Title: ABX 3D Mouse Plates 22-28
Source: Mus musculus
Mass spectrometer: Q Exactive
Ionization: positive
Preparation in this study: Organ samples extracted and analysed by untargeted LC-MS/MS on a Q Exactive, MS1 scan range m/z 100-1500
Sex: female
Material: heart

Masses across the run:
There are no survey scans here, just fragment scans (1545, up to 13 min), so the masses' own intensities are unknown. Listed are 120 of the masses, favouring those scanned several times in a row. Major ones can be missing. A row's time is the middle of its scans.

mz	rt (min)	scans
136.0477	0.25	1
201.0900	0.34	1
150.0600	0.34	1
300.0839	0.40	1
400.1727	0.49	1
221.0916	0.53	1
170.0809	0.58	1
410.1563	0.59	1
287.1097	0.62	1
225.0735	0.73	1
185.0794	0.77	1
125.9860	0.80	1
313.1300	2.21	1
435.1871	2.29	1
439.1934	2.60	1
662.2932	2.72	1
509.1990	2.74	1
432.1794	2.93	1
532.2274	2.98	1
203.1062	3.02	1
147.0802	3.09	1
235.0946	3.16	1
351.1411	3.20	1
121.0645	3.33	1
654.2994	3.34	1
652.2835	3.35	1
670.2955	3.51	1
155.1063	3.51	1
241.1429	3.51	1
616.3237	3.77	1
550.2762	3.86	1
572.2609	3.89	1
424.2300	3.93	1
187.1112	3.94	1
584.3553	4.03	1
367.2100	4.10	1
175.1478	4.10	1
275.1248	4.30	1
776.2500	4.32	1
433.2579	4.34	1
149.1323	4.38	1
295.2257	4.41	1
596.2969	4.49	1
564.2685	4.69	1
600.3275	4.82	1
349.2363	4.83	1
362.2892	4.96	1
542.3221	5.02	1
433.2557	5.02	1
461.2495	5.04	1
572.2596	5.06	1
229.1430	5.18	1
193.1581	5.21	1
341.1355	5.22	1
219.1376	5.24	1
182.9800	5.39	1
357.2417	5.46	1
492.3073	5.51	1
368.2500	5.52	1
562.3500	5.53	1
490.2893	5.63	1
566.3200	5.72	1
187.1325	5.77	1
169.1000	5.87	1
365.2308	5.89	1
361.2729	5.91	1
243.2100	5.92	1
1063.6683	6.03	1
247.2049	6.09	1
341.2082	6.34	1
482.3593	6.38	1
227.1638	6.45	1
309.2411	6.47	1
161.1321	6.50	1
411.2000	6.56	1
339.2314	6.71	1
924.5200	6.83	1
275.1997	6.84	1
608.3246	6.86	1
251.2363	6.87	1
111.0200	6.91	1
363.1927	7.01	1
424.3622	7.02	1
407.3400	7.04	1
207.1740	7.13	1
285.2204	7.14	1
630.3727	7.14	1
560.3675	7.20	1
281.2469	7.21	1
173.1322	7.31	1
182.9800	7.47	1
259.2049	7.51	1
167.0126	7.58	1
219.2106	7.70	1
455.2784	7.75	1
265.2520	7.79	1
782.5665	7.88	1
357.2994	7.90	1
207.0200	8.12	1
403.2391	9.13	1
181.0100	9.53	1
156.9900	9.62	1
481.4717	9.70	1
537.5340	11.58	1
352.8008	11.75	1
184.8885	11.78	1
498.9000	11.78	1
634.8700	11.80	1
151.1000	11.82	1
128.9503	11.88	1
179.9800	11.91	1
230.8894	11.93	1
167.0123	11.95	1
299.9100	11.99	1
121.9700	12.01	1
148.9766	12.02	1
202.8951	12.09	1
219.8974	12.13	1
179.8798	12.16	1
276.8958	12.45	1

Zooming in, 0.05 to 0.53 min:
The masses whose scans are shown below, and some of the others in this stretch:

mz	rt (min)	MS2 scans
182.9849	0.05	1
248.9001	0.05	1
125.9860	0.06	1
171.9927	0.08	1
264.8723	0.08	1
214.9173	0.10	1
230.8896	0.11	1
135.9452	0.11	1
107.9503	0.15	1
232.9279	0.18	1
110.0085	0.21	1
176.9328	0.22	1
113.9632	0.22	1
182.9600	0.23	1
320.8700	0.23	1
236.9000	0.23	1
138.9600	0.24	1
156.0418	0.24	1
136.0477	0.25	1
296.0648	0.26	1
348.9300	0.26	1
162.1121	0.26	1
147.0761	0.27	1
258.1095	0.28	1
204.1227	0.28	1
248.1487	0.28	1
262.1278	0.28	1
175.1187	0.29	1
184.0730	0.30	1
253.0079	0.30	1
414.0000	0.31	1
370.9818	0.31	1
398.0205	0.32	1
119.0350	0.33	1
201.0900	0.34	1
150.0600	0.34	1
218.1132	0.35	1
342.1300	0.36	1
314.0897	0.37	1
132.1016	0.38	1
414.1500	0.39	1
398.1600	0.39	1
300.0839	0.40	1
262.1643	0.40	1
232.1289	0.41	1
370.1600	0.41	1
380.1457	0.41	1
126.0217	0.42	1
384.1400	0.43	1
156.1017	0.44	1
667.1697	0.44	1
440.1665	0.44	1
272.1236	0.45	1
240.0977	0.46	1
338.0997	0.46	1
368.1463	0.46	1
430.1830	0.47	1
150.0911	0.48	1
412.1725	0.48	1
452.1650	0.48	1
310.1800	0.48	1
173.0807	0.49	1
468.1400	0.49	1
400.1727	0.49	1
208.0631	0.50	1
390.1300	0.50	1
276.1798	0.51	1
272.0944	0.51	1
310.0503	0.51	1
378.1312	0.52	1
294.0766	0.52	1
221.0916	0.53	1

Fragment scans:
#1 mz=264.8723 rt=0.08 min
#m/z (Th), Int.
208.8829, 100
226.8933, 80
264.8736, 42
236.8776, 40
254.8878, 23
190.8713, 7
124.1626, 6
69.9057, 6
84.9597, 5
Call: Likely inorganic or metal-containing ion.

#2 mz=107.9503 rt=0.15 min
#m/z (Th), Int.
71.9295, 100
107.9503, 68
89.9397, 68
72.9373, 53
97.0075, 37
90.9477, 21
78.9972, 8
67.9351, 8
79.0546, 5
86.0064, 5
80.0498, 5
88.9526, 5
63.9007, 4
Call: Likely inorganic or metal-containing ion.

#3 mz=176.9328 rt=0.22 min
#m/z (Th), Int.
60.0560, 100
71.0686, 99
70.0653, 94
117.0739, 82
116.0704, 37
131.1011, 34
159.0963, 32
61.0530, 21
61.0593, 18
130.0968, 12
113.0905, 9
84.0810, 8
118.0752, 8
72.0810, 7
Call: No confident formula. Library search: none.

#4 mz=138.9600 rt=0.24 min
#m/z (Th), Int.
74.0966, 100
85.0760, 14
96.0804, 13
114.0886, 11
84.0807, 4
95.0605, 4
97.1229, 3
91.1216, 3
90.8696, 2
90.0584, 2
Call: No confident formula. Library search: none.

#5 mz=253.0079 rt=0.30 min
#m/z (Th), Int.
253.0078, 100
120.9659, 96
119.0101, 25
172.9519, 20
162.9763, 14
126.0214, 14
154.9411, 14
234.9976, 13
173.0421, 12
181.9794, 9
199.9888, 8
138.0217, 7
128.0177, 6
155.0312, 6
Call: Composition C5H11NaO8P+; not identified further.

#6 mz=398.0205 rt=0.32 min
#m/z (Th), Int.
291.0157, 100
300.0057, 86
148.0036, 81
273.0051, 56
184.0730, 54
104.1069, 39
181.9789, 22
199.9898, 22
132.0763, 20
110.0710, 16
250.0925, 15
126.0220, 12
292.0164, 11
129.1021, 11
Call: Low-mass fragments fit 129.1021 C6H13N2O+, 110.0710 C5H8N3+, 104.1069 C5H14NO+. Commonly read as 110.0710 (histidine immonium), 104.1069 (choline), though other structures fit. No confident formula. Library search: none.

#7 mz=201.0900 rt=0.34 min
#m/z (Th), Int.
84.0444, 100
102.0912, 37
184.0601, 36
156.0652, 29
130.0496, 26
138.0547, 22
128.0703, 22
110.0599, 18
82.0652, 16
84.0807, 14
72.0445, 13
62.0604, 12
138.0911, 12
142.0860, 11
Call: Low-mass fragments fit 138.0911 C8H12NO+, 84.0807 C5H10N+, 82.0652 C5H8N+, 62.0604 C2H8NO+. No confident formula. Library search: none.

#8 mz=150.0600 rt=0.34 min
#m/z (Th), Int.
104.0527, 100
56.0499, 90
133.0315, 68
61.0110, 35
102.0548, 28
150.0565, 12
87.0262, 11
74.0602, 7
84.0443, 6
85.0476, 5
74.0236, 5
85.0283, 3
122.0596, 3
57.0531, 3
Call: Ion C5H12NO2S+, likely [M+H]+ of C5H11NO2S; structure open.
Ranked candidates for C5H11NO2S [M+H]+:
15% Methionine, CSCCC(N)C(=O)O
85% none of these
Fragment ions:
150.0565 = C5H12NO2S+ precursor
133.0315 = C5H9O2S+ (loss of NH3)
104.0527 = C4H10NS+ (loss of CH2O2)
102.0548 = C4H8NO2+ (loss of CH4S)
87.0262 = C4H7S+ (loss of CH5NO2)
84.0443 = C4H6NO+
74.0602 = C3H8NO+ (loss of C2H4OS)
74.0236 = C2H4NO2+ (loss of C3H8S)
61.0110 = C2H5S+ (loss of C3H7NO2)
56.0499 = C3H6N+ (loss of C2H6O2S)

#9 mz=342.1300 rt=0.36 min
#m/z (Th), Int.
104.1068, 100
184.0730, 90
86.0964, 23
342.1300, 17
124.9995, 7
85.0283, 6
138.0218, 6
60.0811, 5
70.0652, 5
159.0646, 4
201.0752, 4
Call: Ion C12H25NO8P+, likely [M+H]+ of C12H24NO8P; structure open.
Ranked candidates:
48% CC(=O)OCC(COP(=O)([O-])OCC[N+](C)(C)C)OC(C)=O as [M+H]+
6% CC(=O)OC(C)C(=O)OCCOP(=O)(O)OCC[N+](C)(C)C as [M+H]+
46% none of these
Fragment ions:
342.1300 = C12H25NO8P+ precursor
184.0730 = C5H15NO4P+
159.0646 = C7H11O4+
124.9995 = C2H6O4P+
104.1068 = C5H14NO+
86.0964 = C5H12N+
85.0283 = C4H5O2+
70.0652 = C4H8N+
60.0811 = C3H10N+

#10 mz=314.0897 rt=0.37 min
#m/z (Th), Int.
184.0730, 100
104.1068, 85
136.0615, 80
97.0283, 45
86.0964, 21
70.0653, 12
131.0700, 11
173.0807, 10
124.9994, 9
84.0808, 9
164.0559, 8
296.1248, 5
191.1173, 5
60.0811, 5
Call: Low-mass fragments fit 173.0807 C8H13O4+, 136.0615 C5H6N5+, 131.0700 C6H11O3+, 104.1068 C5H14NO+, 97.0283 C5H5O2+, 86.0964 C5H12N+, 84.0808 C5H10N+, 70.0653 C4H8N+. Commonly read as 136.0615 (protonated adenine), 104.1068 (choline), though other structures fit. No confident formula. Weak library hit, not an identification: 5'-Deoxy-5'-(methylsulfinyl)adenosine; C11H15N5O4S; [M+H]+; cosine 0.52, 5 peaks.

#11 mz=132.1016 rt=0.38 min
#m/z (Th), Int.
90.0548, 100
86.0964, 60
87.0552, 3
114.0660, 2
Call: Ion C6H14NO2+, likely [M+H]+ of C6H13NO2; structure open.
Ranked candidates for C6H13NO2 [M+H]+:
5% 2-(propan-2-ylamino)propanoic acid, CC(C)NC(C)C(=O)O
5% Leucine, CC(C)CC(N)C(=O)O
90% none of these
Fragment ions:
90.0548 = C3H8NO2+ (loss of C3H6)
86.0964 = C5H12N+ (loss of CH2O2)

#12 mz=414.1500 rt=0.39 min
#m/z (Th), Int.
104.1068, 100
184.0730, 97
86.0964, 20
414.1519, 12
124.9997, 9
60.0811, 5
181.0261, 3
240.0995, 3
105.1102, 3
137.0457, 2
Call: Ion formula probably C15H29NO10P+. Class: Glycerophospholipids.
Fragment ions:
414.1519 = C15H29NO10P+ precursor
184.0730 = C5H15NO4P+
124.9997 = C2H6O4P+
104.1068 = C5H14NO+
86.0964 = C5H12N+
60.0811 = C3H10N+

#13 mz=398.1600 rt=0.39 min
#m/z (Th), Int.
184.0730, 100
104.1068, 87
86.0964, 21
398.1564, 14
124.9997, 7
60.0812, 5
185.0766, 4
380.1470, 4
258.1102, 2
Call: Low-mass fragments fit 104.1068 C5H14NO+, 86.0964 C5H12N+, 60.0812 C3H10N+. Commonly read as 104.1068 (choline), though other structures fit. No confident formula. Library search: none.

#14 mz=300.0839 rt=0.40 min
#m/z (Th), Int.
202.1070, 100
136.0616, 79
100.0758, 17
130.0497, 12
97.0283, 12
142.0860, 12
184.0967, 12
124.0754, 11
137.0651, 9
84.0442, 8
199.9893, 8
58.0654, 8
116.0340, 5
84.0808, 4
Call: Likely Phosphopantothenic acid, CC(C)(COP(=O)(O)O)C(O)C(=O)NCCC(=O)O (C9H18NO8P, [M+H]+). Class: Carboxylic acids and derivatives.
Ranked candidates for C9H18NO8P [M+H]+:
71% Phosphopantothenic acid, CC(C)(COP(=O)(O)O)C(O)C(=O)NCCC(=O)O
29% none of these
Fragment ions:
202.1070 = C9H16NO4+ (piece *CC(C)(C)C(O)C(=O)NCCC(=O)O)
142.0860 = C7H12NO2+
130.0497 = C5H8NO3+
124.0754 = C7H10NO+
116.0340 = C4H6NO3+ (piece *C(=O)NCCC(=O)O)
100.0758 = C5H10NO+
97.0283 = C5H5O2+
84.0808 = C5H10N+
84.0442 = C4H6NO+
58.0654 = C3H8N+

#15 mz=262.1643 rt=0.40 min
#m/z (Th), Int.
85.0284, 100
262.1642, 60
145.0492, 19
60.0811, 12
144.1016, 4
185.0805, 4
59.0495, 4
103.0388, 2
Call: CAR 5:0;O, C12H23NO5, [M+H]+; acylcarnitine by its class-specific fragments. Only the carbons, unsaturation and extra oxygens of the chain are known.
Fragment ions:
262.1642 = C12H24NO5+ precursor
145.0492 = C6H9O4+
144.1016 = C7H14NO2+
85.0284 = C4H5O2+
60.0811 = C3H10N+

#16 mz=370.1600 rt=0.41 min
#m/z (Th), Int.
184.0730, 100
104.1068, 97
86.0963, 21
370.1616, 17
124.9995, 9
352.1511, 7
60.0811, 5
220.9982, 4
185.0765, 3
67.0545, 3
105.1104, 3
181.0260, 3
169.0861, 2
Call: A weak lead: LPC 6:1;O, C14H28NO8P, [M+H]+.
Fragment ions:
370.1616 = C14H29NO8P+ precursor
352.1511 = C14H27NO7P+ (loss of H2O)
184.0730 = C5H15NO4P+
124.9995 = C2H6O4P+
104.1068 = C5H14NO+
86.0963 = C5H12N+
60.0811 = C3H10N+

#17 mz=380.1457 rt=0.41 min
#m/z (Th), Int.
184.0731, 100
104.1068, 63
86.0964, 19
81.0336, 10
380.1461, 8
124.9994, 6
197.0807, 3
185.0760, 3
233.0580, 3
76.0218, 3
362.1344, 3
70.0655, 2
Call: Low-mass fragments fit 104.1068 C5H14NO+, 86.0964 C5H12N+, 81.0336 C5H5O+. Commonly read as 104.1068 (choline), though other structures fit. Ranked ion formulas (unconfirmed): C20H23NNaO5+ 0.40. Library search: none.

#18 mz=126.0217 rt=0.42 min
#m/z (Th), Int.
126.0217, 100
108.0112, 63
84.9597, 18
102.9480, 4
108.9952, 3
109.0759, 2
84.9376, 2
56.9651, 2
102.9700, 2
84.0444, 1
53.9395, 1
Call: C2H7NO3S, seen as [M+H]+; assigned to Taurine, NCCS(=O)(=O)O. Class: Organic sulfonic acids and derivatives.
Ranked candidates for C2H7NO3S [M+H]+:
96% Taurine, NCCS(=O)(=O)O
4% none of these
Fragment ions:
126.0217 = C2H8NO3S+ precursor
108.9952 = C2H5O3S+ (loss of NH3)
108.0112 = C2H6NO2S+ (loss of H2O)

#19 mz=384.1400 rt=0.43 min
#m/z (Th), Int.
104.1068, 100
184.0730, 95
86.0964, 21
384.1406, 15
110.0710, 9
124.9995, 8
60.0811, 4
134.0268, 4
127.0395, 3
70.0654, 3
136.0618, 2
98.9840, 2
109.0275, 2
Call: A weak lead: LPC 6:2;O2, C14H26NO9P, [M+H]+.
Fragment ions:
384.1406 = C14H27NO9P+ precursor
184.0730 = C5H15NO4P+
124.9995 = C2H6O4P+
104.1068 = C5H14NO+
86.0964 = C5H12N+

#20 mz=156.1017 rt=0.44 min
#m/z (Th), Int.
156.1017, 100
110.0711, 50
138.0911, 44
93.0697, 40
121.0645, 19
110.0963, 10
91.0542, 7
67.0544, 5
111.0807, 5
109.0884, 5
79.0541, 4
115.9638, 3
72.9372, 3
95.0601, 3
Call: Ion formula probably C8H14NO2+. This spectrum alone may not be enough to confirm it.
Fragment ions:
156.1017 = C8H14NO2+ precursor
138.0911 = C8H12NO+ (loss of H2O)
121.0645 = C8H9O+ (loss of H2O + NH3)
111.0807 = C7H11O+ (loss of CH3NO)
110.0963 = C7H12N+ (loss of CH2O2)
93.0697 = C7H9+ (loss of CH5NO2)
91.0542 = C7H7+
79.0541 = C6H7+ (loss of C2H7NO2)
67.0544 = C5H7+ (loss of C3H7NO2)

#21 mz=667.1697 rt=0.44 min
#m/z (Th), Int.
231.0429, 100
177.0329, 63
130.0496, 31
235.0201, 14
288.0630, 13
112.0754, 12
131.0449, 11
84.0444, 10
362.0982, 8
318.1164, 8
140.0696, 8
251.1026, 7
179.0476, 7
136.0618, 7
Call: Low-mass fragments fit 136.0618 C5H6N5+, 130.0496 C5H8NO3+, 112.0754 C6H10NO+, 84.0444 C4H6NO+. No confident formula. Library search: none.

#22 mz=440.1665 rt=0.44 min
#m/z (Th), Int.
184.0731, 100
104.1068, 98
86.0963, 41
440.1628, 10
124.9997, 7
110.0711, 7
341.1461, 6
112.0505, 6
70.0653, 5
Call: Low-mass fragments fit 112.0505 C4H6N3O+, 110.0711 C5H8N3+, 104.1068 C5H14NO+, 86.0963 C5H12N+, 70.0653 C4H8N+. Commonly read as 104.1068 (choline), though other structures fit. No confident formula. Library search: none.

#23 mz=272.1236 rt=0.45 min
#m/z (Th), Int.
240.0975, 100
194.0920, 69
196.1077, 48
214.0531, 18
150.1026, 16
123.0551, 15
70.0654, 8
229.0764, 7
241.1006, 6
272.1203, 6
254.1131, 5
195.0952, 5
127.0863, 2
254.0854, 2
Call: Ion C11H18N3O5+, likely [M+H]+ of C11H17N3O5; structure open.
Ranked candidates for C11H17N3O5 [M+H]+:
14% COC(C)C(NC(Cc1cnc[nH]1)C(=O)O)C(=O)O (in silico)
86% none of these
Fragment ions:
254.1131 = C11H16N3O4+ (loss of H2O)
240.0975 = C10H14N3O4+ (loss of CH4O)
196.1077 = C9H14N3O2+ (loss of C2H4O3)
194.0920 = C9H12N3O2+ (loss of C2H6O3)
150.1026 = C8H12N3+
123.0551 = C6H7N2O+
70.0654 = C4H8N+

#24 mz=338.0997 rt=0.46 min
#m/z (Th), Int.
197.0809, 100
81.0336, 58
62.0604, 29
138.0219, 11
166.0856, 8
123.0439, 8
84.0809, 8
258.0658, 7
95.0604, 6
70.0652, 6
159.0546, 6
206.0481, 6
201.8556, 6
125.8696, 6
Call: Ion C12H21NO8P+, likely [M+H]+ of C12H20NO8P; structure open.
Ranked candidates for C12H20NO8P [M+H]+:
10% NCCOP(=O)(O)OCC(O)COC(=O)CCc1ccco1 (in silico)
6% NCCOP(=O)(O)OCC(CO)OC(=O)CCc1ccco1 (in silico)
84% none of these
Fragment ions:
197.0809 = C10H13O4+
166.0856 = C9H12NO2+
123.0439 = C7H7O2+
84.0809 = C5H10N+
81.0336 = C5H5O+
70.0652 = C4H8N+
62.0604 = C2H8NO+

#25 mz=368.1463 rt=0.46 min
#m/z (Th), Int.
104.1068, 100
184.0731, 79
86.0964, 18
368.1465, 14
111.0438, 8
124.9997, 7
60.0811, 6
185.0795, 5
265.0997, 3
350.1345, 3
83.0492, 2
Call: Ion formula probably C14H27NO8P+. This ion alone may not settle the call.
Fragment ions:
368.1465 = C14H27NO8P+ precursor
184.0731 = C5H15NO4P+
124.9997 = C2H6O4P+
111.0438 = C6H7O2+
104.1068 = C5H14NO+
86.0964 = C5H12N+
60.0811 = C3H10N+

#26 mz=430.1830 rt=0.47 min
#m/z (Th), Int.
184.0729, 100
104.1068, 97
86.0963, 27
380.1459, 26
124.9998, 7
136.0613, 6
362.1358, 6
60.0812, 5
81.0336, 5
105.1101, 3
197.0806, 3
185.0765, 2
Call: Ion formula probably C16H33NO10P+. This ion alone may not settle the call.
Fragment ions:
380.1459 = C15H27NO8P+
362.1358 = C15H25NO7P+
184.0729 = C5H15NO4P+
124.9998 = C2H6O4P+
104.1068 = C5H14NO+
86.0963 = C5H12N+
81.0336 = C5H5O+
60.0812 = C3H10N+

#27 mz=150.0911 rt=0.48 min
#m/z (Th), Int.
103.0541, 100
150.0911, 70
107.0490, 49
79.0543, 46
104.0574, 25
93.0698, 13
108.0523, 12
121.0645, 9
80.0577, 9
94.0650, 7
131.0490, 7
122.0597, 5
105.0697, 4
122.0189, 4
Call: Composition C9H12NO+; not identified further.
Fragment ions:
150.0911 = C9H12NO+ precursor
122.0597 = C7H8NO+ (loss of C2H4)
121.0645 = C8H9O+ (loss of CH3N)
107.0490 = C7H7O+ (loss of C2H5N)
105.0697 = C8H9+ (loss of CH3NO)
103.0541 = C8H7+ (loss of CH5NO)
94.0650 = C6H8N+ (loss of C3H4O)
93.0698 = C7H9+ (loss of C2H3NO)
79.0543 = C6H7+ (loss of C3H5NO)

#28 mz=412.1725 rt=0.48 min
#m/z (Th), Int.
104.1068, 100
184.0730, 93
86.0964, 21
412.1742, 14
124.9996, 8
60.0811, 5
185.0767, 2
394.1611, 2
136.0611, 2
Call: A weak lead: LPC 8:2;O2, C16H30NO9P, [M+H]+.
Fragment ions:
412.1742 = C16H31NO9P+ precursor
184.0730 = C5H15NO4P+
124.9996 = C2H6O4P+
104.1068 = C5H14NO+
86.0964 = C5H12N+
60.0811 = C3H10N+

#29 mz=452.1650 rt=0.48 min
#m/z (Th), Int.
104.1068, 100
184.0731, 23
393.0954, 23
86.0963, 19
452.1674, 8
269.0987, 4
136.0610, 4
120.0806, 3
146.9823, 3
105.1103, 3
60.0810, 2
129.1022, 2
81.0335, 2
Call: Low-mass fragments fit 104.1068 C5H14NO+, 86.0963 C5H12N+. Commonly read as 104.1068 (choline), though other structures fit. No confident formula. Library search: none.

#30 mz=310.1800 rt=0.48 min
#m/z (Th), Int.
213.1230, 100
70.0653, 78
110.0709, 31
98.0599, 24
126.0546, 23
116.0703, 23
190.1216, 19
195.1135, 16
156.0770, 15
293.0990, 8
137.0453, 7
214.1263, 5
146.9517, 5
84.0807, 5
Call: Low-mass fragments fit 126.0546 C6H8NO2+, 116.0703 C5H10NO2+, 110.0709 C5H8N3+, 98.0599 C5H8NO+, 70.0653 C4H8N+. Commonly read as 110.0709 (histidine immonium), 70.0653 (proline immonium), though other structures fit. No confident formula. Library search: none.

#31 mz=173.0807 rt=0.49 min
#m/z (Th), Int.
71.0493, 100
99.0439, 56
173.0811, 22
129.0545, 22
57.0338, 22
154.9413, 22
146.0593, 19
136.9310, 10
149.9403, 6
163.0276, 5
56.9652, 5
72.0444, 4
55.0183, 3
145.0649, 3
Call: Composition C8H13O4+; not identified further.
Ranked candidates for C8H14O5 [M+H-H2O]+:
22% 2,3-dihydroxypropyl 5-oxopentanoate, O=CCCCC(=O)OCC(O)CO
3% 1,3-dihydroxypropan-2-yl 4-oxopentanoate, CC(=O)CCC(=O)OC(CO)CO
75% none of these
Fragment ions:
173.0811 = C8H13O4+ precursor
129.0545 = C6H9O3+ (loss of C2H4O)
99.0439 = C5H7O2+ (loss of C3H6O2)
71.0493 = C4H7O+
57.0338 = C3H5O+

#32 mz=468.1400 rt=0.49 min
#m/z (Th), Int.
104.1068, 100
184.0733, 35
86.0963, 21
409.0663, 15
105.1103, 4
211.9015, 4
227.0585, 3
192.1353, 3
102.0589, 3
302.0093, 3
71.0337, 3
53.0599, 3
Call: Losses from the precursor: C3H9N to 409.0663. Low-mass fragments fit 104.1068 C5H14NO+, 86.0963 C5H12N+. Commonly read as 104.1068 (choline), though other structures fit. No confident formula. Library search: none.

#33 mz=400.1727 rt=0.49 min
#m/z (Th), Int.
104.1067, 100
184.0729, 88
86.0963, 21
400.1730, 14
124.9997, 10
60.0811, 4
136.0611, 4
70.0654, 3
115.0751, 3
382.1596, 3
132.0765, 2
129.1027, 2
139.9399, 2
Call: A weak lead: LPC 7:1;O2, C15H30NO9P, [M+H]+.
Fragment ions:
400.1730 = C15H31NO9P+ precursor
184.0729 = C5H15NO4P+
124.9997 = C2H6O4P+
104.1067 = C5H14NO+
86.0963 = C5H12N+

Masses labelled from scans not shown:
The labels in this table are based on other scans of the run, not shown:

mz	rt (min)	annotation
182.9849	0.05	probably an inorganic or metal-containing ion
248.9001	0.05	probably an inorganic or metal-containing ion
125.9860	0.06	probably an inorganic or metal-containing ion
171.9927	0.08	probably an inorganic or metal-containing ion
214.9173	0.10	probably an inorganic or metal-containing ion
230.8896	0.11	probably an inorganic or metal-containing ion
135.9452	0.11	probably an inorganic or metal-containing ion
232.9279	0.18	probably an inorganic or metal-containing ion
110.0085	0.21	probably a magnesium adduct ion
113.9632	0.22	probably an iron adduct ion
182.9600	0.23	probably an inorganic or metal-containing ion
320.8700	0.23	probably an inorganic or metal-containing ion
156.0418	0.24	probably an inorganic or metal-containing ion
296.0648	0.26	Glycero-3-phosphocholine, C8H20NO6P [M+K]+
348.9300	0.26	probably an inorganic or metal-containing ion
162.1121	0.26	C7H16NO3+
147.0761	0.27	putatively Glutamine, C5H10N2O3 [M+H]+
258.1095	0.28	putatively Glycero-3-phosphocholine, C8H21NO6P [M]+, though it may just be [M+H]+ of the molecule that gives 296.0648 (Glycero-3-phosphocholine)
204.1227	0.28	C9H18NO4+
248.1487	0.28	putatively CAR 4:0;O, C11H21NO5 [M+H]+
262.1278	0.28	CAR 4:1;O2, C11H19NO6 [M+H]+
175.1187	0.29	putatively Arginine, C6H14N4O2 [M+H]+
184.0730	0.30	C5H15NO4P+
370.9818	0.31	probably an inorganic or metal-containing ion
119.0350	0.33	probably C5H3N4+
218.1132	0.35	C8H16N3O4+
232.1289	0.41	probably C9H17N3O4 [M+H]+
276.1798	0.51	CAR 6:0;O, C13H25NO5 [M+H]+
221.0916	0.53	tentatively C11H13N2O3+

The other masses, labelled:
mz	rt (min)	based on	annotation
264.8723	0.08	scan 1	probably an inorganic or metal-containing ion
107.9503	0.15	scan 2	probably an inorganic or metal-containing ion
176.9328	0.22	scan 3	unassigned
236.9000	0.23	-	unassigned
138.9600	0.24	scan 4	unassigned
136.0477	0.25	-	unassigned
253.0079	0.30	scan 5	probably C5H11NaO8P+
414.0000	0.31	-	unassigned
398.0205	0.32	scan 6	unassigned
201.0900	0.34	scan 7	unassigned
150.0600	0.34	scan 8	probably C5H11NO2S [M+H]+
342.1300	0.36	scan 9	probably C12H24NO8P [M+H]+
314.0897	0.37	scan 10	unassigned
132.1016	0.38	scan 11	probably C6H13NO2 [M+H]+
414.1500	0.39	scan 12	tentatively C15H29NO10P+
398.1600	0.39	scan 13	unassigned
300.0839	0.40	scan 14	likely Phosphopantothenic acid, C9H18NO8P [M+H]+
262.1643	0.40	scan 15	CAR 5:0;O, C12H23NO5 [M+H]+
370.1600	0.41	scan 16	tentatively LPC 6:1;O, C14H28NO8P [M+H]+
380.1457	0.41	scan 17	unassigned
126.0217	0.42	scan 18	Taurine, C2H7NO3S [M+H]+
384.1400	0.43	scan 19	tentatively LPC 6:2;O2, C14H26NO9P [M+H]+
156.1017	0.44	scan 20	tentatively C8H14NO2+
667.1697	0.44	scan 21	unassigned
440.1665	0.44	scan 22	unassigned
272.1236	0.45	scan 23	probably C11H17N3O5 [M+H]+
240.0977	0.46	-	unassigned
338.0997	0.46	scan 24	probably C12H20NO8P [M+H]+
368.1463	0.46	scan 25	tentatively C14H27NO8P+
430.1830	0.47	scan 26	tentatively C16H33NO10P+
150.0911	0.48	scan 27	C9H12NO+
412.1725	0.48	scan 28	tentatively LPC 8:2;O2, C16H30NO9P [M+H]+
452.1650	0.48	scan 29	unassigned
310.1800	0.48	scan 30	unassigned
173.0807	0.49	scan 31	C8H13O4+
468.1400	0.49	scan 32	unassigned
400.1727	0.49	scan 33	tentatively LPC 7:1;O2, C15H30NO9P [M+H]+
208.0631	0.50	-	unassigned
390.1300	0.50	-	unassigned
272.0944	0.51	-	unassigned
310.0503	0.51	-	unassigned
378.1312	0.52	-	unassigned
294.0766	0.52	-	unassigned